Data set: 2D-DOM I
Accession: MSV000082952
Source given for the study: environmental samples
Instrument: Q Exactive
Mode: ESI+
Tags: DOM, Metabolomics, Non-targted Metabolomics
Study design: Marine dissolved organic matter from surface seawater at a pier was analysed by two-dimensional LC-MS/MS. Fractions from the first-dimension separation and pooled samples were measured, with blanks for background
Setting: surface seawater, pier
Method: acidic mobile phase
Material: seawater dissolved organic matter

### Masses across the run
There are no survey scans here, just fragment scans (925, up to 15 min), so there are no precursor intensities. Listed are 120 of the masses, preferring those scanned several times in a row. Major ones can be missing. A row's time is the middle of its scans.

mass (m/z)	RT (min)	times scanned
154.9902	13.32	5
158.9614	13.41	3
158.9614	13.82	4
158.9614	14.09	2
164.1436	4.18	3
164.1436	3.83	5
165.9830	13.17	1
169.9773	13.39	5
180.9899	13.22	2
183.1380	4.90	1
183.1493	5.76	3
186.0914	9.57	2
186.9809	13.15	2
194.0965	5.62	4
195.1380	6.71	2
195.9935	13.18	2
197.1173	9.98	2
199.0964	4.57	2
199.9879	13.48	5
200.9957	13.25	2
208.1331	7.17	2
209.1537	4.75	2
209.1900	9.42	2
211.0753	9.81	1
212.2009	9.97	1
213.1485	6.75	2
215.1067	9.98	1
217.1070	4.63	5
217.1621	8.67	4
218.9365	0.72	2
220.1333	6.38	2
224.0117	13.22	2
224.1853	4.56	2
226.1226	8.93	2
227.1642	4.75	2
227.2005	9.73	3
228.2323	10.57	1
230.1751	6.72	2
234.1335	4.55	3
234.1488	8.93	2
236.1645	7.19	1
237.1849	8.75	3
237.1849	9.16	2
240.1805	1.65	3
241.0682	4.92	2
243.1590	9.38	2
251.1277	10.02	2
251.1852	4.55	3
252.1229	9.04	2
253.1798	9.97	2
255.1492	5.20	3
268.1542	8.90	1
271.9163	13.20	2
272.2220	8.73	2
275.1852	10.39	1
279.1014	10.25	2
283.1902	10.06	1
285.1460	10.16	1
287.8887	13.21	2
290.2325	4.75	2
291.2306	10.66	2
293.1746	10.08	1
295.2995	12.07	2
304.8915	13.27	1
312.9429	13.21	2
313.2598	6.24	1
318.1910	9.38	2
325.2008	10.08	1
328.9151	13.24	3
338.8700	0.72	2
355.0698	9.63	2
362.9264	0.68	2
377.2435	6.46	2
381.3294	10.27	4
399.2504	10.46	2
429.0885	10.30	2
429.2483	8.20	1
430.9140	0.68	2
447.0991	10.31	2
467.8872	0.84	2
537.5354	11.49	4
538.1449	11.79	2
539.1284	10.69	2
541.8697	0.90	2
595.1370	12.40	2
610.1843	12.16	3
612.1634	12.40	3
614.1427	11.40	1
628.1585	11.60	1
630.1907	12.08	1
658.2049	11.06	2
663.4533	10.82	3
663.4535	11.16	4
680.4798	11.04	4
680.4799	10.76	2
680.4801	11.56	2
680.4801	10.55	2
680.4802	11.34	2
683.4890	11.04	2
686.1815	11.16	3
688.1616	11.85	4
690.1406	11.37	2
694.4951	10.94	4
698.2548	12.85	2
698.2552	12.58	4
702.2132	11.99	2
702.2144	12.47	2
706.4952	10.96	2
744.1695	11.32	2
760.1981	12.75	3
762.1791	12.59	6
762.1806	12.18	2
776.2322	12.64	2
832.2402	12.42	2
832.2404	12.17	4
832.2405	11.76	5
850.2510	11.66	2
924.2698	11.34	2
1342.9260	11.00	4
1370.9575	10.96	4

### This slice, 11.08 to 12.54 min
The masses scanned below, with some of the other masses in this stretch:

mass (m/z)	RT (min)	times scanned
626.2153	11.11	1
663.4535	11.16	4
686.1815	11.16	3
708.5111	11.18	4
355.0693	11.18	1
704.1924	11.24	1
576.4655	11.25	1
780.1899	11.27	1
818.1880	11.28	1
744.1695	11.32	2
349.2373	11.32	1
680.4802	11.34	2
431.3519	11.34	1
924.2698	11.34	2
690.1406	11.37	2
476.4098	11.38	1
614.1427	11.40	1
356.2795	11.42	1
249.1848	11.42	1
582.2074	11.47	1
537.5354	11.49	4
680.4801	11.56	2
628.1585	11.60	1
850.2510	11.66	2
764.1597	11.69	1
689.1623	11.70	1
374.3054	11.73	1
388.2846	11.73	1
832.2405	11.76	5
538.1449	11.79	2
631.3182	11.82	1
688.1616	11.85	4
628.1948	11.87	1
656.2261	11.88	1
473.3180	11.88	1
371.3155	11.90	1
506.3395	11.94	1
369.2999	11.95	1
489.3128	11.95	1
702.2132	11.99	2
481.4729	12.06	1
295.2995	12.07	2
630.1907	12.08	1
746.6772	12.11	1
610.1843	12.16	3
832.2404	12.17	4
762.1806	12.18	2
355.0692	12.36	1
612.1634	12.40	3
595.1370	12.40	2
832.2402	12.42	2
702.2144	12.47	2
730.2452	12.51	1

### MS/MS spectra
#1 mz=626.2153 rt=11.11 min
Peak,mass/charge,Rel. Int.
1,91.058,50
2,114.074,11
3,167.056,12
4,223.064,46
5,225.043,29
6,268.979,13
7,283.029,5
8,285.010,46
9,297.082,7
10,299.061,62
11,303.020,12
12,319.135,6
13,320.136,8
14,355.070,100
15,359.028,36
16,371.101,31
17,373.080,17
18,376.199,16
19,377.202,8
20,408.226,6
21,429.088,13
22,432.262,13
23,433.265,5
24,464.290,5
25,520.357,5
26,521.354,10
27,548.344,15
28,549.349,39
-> Reads as siloxane background ion.

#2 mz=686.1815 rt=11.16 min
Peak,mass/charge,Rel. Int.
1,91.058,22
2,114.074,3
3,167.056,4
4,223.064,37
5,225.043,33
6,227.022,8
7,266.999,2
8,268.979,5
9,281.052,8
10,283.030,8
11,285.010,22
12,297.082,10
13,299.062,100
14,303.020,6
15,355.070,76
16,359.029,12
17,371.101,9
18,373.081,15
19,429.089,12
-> Reads as siloxane background ion.

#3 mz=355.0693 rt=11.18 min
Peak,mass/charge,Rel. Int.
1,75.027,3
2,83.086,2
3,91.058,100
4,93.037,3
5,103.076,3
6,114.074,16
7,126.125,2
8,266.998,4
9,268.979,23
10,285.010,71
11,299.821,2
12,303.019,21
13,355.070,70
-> Reads as siloxane background ion.

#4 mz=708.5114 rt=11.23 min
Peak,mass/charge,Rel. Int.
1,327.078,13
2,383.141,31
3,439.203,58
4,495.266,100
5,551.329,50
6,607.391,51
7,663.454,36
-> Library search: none. Formula candidates: C44H71NO4P+, score 0.13. Losses from the precursor: C2H7N to 663.454.

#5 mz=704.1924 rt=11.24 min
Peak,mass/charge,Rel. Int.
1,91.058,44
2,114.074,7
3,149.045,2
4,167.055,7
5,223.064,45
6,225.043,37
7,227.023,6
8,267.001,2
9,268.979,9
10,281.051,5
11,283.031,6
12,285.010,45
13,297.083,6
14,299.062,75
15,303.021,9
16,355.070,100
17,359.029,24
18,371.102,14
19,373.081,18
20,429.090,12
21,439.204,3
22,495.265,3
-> Reads as siloxane background ion.

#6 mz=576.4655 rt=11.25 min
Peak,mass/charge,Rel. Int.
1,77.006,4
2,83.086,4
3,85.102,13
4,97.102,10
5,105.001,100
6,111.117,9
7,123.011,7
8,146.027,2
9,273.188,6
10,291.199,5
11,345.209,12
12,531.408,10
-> Ion C32H66NO5S+, likely [M+NH4]+ of C32H62O5S; structure open. Class: Carboxylic acids and derivatives.
Assigned peaks:
  531.408 C30H59O5S+ loss of C2H7N
  291.199 C15H31O3S+
  273.188 C15H29O2S+
  123.011 C3H7O3S+
  111.117 C8H15+
  105.001 C3H5O2S+
  97.102 C7H13+
  85.102 C6H13+
  77.006 C2H5OS+

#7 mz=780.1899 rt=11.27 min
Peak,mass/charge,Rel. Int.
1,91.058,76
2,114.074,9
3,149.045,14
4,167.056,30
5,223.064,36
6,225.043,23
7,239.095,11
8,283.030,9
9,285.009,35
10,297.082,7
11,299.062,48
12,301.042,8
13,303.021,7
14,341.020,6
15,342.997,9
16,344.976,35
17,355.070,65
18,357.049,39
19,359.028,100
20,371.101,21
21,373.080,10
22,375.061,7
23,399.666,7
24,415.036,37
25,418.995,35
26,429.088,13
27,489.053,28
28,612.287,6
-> Reads as siloxane background ion.

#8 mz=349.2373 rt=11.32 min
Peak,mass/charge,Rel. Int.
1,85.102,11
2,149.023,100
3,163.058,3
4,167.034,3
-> Ion C21H33O4+, likely [M+H]+ of C21H32O4; structure open.
Assigned peaks:
  149.023 C8H5O3+
  85.102 C6H13+
Possible structures for C21H32O4 [M+H]+ (probability):
  2-tridecoxycarbonylbenzoic acid, CCCCCCCCCCCCCOC(=O)c1ccccc1C(=O)O (12%)
  2-O-decan-2-yl 1-O-propyl benzene-1,2-dicarboxylate, CCCCCCCCC(C)OC(=O)c1ccccc1C(=O)OCCC (3%)
  none of these (85%)

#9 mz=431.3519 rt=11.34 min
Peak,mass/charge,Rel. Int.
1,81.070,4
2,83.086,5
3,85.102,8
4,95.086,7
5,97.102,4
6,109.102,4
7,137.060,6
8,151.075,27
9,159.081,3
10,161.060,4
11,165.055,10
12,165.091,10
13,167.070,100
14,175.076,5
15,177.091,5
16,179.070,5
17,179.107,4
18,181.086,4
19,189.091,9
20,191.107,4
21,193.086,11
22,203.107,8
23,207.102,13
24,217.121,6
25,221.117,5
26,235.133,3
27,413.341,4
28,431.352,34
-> Ion formula C28H47O3+; adduct and structure open.
Assigned peaks:
  431.352 precursor
  413.341 C28H45O2+ loss of H2O
  221.117 C13H17O3+
  207.102 C12H15O3+
  203.107 C13H15O2+
  193.086 C11H13O3+
  191.107 C12H15O2+
  189.091 C12H13O2+
  181.086 C10H13O3+
  179.107 C11H15O2+
  179.070 C10H11O3+
  177.091 C11H13O2+
  175.076 C11H11O2+
  167.070 C9H11O3+
  165.091 C10H13O2+
  165.055 C9H9O3+
  161.060 C10H9O2+
  151.075 C9H11O2+
  137.060 C8H9O2+
  95.086 C7H11+
  85.102 C6H13+
  83.086 C6H11+
  81.070 C6H9+

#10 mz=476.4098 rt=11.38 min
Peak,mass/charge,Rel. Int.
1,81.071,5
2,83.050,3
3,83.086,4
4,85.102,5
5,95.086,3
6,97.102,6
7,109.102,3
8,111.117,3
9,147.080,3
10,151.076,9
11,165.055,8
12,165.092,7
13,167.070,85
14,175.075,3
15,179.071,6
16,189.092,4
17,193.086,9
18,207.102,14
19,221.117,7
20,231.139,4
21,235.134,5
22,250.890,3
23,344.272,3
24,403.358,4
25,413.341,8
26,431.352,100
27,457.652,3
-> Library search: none. Formula candidates: C30H54NO3+, score 0.89. If right, neutral C30H53NO3, [M+H]+. If C30H54NO3+: assigned ions: 431.352 C28H47O3+, 413.341 C28H45O2+, 231.139 C15H19O2+, 221.117 C13H17O3+, 207.102 C12H15O3+, 193.086 C11H13O3+, 179.071 C10H11O3+, 167.070 C9H11O3+, 165.092 C10H13O2+, 165.055 C9H9O3+, 151.076 C9H11O2+, 97.102 C7H13+, 85.102 C6H13+, 81.071 C6H9+. Losses from the precursor: C2H7N to 431.352.

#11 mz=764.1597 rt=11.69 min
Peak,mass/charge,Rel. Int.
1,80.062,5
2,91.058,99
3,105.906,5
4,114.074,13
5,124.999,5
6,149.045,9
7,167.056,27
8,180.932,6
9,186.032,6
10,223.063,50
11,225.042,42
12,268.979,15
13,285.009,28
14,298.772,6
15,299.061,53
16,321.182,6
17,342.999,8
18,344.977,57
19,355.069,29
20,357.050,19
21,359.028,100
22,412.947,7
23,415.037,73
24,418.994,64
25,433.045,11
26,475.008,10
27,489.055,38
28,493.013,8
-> Reads as siloxane background ion.

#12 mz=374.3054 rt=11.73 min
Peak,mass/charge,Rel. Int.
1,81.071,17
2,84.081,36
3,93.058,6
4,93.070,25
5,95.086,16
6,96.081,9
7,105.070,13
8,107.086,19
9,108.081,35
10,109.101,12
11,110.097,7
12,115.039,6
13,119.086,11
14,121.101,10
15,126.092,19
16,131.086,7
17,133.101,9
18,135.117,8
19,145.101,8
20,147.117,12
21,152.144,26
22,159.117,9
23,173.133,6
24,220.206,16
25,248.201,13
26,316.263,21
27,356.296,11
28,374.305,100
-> Ion formula C24H40NO2+; adduct and structure open.
Assigned peaks:
  374.305 precursor
  356.296 C24H38NO+ loss of H2O
  316.263 C21H34NO+ loss of C3H6O
  248.201 C16H26NO+
  220.206 C15H26N+
  173.133 C13H17+
  159.117 C12H15+
  152.144 C10H18N+
  147.117 C11H15+
  145.101 C11H13+
  135.117 C10H15+
  133.101 C10H13+
  131.086 C10H11+
  126.092 C7H12NO+
  121.101 C9H13+
  119.086 C9H11+
  110.097 C7H12N+
  109.101 C8H13+
  108.081 C7H10N+
  107.086 C8H11+
  105.070 C8H9+
  96.081 C6H10N+
  95.086 C7H11+
  93.070 C7H9+
  93.058 C6H7N+•
  84.081 C5H10N+
  81.071 C6H9+

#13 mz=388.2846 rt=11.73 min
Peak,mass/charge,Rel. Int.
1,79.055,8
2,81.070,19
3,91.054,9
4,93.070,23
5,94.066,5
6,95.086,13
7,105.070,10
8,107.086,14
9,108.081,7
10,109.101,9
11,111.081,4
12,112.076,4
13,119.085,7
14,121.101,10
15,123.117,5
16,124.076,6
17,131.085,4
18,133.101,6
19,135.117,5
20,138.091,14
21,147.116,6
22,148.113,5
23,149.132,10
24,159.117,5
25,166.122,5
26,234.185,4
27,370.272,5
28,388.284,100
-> Ion formula C24H38NO3+; adduct and structure open.
Assigned peaks:
  388.284 precursor
  166.122 C10H16NO+
  159.117 C12H15+
  149.132 C11H17+
  148.113 C10H14N+
  147.116 C11H15+
  138.091 C8H12NO+
  135.117 C10H15+
  133.101 C10H13+
  131.085 C10H11+
  124.076 C7H10NO+
  123.117 C9H15+
  121.101 C9H13+
  119.085 C9H11+
  112.076 C6H10NO+
  111.081 C7H11O+
  109.101 C8H13+
  108.081 C7H10N+
  107.086 C8H11+
  105.070 C8H9+
  95.086 C7H11+
  94.066 C6H8N+
  93.070 C7H9+
  91.054 C7H7+
  81.070 C6H9+
  79.055 C6H7+

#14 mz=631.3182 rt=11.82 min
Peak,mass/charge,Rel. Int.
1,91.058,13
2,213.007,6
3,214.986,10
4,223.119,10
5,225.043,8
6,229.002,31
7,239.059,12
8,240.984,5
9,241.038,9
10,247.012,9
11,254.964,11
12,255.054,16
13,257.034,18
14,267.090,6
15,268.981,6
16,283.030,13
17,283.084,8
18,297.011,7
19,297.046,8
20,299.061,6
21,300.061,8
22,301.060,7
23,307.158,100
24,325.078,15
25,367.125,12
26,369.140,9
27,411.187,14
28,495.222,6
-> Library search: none. Formula candidates: C28H55O11S2+, score 0.09.

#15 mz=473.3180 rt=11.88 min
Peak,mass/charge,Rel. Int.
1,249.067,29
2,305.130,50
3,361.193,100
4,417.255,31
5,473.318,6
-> Ion C29H46O3P+, likely [M+H]+ of C29H45O3P; structure open. Class: Benzene and substituted derivatives.
Assigned peaks:
  473.318 precursor
  417.255 C25H38O3P+ loss of C4H8
  361.193 C21H30O3P+
  305.130 C17H22O3P+
  249.067 C13H14O3P+
Possible structures for C29H45O3P [M+H]+ (probability):
  CC(C)(C)c1ccc(OP(C)(=O)Oc2ccc(C(C)(C)C)cc2C(C)(C)C)c(C(C)(C)C)c1 (25%)
  bis(2,4-ditert-butylphenyl) methyl phosphite, COP(Oc1ccc(C(C)(C)C)cc1C(C)(C)C)Oc1ccc(C(C)(C)C)cc1C(C)(C)C (14%)
  Cc1cc(C(C)(C)C)c(OP(O)Oc2ccc(C(C)(C)C)cc2C(C)(C)C)c(C(C)(C)C)c1 (11%)
  none of these (50%)

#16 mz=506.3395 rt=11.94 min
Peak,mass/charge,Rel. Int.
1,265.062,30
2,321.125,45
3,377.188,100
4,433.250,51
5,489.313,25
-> [M+NH4]+ of C29H45O4P; best candidate, uncertain: bis(2,4-ditert-butylphenyl) methyl phosphate, COP(=O)(Oc1ccc(C(C)(C)C)cc1C(C)(C)C)Oc1ccc(C(C)(C)C)cc1C(C)(C)C.
Assigned peaks:
  489.313 C29H46O4P+ loss of NH3
  433.250 C25H38O4P+ loss of C4H11N
  377.188 C21H30O4P+
  321.125 C17H22O4P+
  265.062 C13H14O4P+
Possible structures for C29H45O4P [M+NH4]+ (probability):
  bis(2,4-ditert-butylphenyl) methyl phosphate, COP(=O)(Oc1ccc(C(C)(C)C)cc1C(C)(C)C)Oc1ccc(C(C)(C)C)cc1C(C)(C)C (64%)
  none of these (36%)

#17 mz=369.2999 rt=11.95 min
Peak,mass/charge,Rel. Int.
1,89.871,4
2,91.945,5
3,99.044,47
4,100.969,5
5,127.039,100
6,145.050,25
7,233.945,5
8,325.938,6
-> Ion C22H41O4+, likely [M+H]+ of C22H40O4; structure open. Class: Fatty Acyls.
Assigned peaks:
  145.050 C6H9O4+
  127.039 C6H7O3+
  99.044 C5H7O2+

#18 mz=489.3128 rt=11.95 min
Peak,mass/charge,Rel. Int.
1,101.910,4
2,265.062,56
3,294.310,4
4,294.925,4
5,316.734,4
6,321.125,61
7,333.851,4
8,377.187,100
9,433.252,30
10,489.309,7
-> Elutes with scan 16, and together they fit one molecule, C29H45O4P, as [M+NH4]+ there and [M+H]+ here. The ion is then C29H46O4P+.
Assigned peaks:
  489.309 precursor
  433.252 C25H38O4P+ loss of C4H8
  377.187 C21H30O4P+
  321.125 C17H22O4P+
  265.062 C13H14O4P+

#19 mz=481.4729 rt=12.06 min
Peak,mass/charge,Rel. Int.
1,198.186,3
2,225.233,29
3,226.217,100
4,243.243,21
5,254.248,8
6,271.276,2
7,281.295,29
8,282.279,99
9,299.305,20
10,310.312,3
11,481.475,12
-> Ion C30H61N2O2+, likely [M+H]+ of C30H60N2O2; structure open.
Assigned peaks:
  481.475 precursor
  299.305 C18H39N2O+
  282.279 C18H36NO+
  281.295 C18H37N2+
  254.248 C16H32NO+
  243.243 C14H31N2O+
  226.217 C14H28NO+
  225.233 C14H29N2+
Possible structures for C30H60N2O2 [M+H]+ (probability):
  CCCCCCCCCCCCCCCC(=O)NCCNC(=O)CCCCCCCCCCC (in silico) (18%)
  none of these (82%)

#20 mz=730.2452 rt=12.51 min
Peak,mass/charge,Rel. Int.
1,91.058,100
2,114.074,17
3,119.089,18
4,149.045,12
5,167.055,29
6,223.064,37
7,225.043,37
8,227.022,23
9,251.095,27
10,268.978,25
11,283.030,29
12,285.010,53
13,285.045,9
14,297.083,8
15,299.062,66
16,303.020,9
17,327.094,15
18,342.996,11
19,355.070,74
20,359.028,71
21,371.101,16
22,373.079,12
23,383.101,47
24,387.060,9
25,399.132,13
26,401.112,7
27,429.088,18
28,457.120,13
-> Reads as siloxane background ion.

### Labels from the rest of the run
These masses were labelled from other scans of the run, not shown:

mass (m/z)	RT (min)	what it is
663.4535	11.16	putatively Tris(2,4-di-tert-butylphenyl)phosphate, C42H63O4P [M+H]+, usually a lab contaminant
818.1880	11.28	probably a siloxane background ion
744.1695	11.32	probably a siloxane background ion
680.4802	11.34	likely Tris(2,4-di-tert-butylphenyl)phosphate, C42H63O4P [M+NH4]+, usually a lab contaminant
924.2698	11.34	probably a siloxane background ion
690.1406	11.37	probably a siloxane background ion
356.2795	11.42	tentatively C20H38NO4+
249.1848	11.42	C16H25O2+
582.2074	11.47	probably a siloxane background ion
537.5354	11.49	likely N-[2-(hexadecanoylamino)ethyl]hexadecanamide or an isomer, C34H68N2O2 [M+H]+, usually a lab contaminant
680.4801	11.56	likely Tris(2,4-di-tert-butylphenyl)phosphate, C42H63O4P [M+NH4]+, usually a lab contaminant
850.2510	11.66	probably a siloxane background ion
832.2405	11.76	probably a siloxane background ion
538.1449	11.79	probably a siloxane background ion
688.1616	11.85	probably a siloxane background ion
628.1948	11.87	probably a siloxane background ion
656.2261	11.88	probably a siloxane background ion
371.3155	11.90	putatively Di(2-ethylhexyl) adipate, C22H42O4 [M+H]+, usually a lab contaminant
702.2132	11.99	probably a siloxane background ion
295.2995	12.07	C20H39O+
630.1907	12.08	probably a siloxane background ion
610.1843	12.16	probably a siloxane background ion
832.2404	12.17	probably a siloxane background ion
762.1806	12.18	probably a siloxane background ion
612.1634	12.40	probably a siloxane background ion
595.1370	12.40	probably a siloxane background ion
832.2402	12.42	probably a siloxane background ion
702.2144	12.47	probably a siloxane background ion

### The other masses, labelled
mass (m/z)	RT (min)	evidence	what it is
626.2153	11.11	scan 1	probably a siloxane background ion
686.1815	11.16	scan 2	probably a siloxane background ion
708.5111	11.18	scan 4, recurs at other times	unassigned (perhaps background, or a peak's tail)
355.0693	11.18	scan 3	probably a siloxane background ion
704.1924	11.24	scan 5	probably a siloxane background ion
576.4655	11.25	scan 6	probably C32H62O5S [M+NH4]+
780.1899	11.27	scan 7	probably a siloxane background ion
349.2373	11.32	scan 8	probably C21H32O4 [M+H]+
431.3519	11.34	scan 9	C28H47O3+
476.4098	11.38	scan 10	unassigned
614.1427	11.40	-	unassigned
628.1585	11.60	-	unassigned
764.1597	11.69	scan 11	probably a siloxane background ion
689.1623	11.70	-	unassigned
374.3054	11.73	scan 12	C24H40NO2+
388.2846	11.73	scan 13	C24H38NO3+
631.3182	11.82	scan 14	unassigned
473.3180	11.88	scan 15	probably C29H45O3P [M+H]+
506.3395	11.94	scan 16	tentatively bis(2,4-ditert-butylphenyl) methyl phosphate, C29H45O4P [M+NH4]+, usually a lab contaminant
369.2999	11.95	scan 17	probably C22H40O4 [M+H]+
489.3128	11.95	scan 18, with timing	probably [M+H]+ of the molecule that gives 506.3395 (tentatively bis(2,4-ditert-butylphenyl) methyl phosphate), usually a lab contaminant
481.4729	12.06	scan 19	probably C30H60N2O2 [M+H]+
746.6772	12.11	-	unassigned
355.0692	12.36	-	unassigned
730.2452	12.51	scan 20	probably a siloxane background ion

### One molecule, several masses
- At 11.94 min, 2 masses probably come from one molecule, tentatively bis(2,4-ditert-butylphenyl) methyl phosphate (C29H45O4P), usually a lab contaminant: 506.3395 [M+NH4]+ and 489.3128 [M+H]+.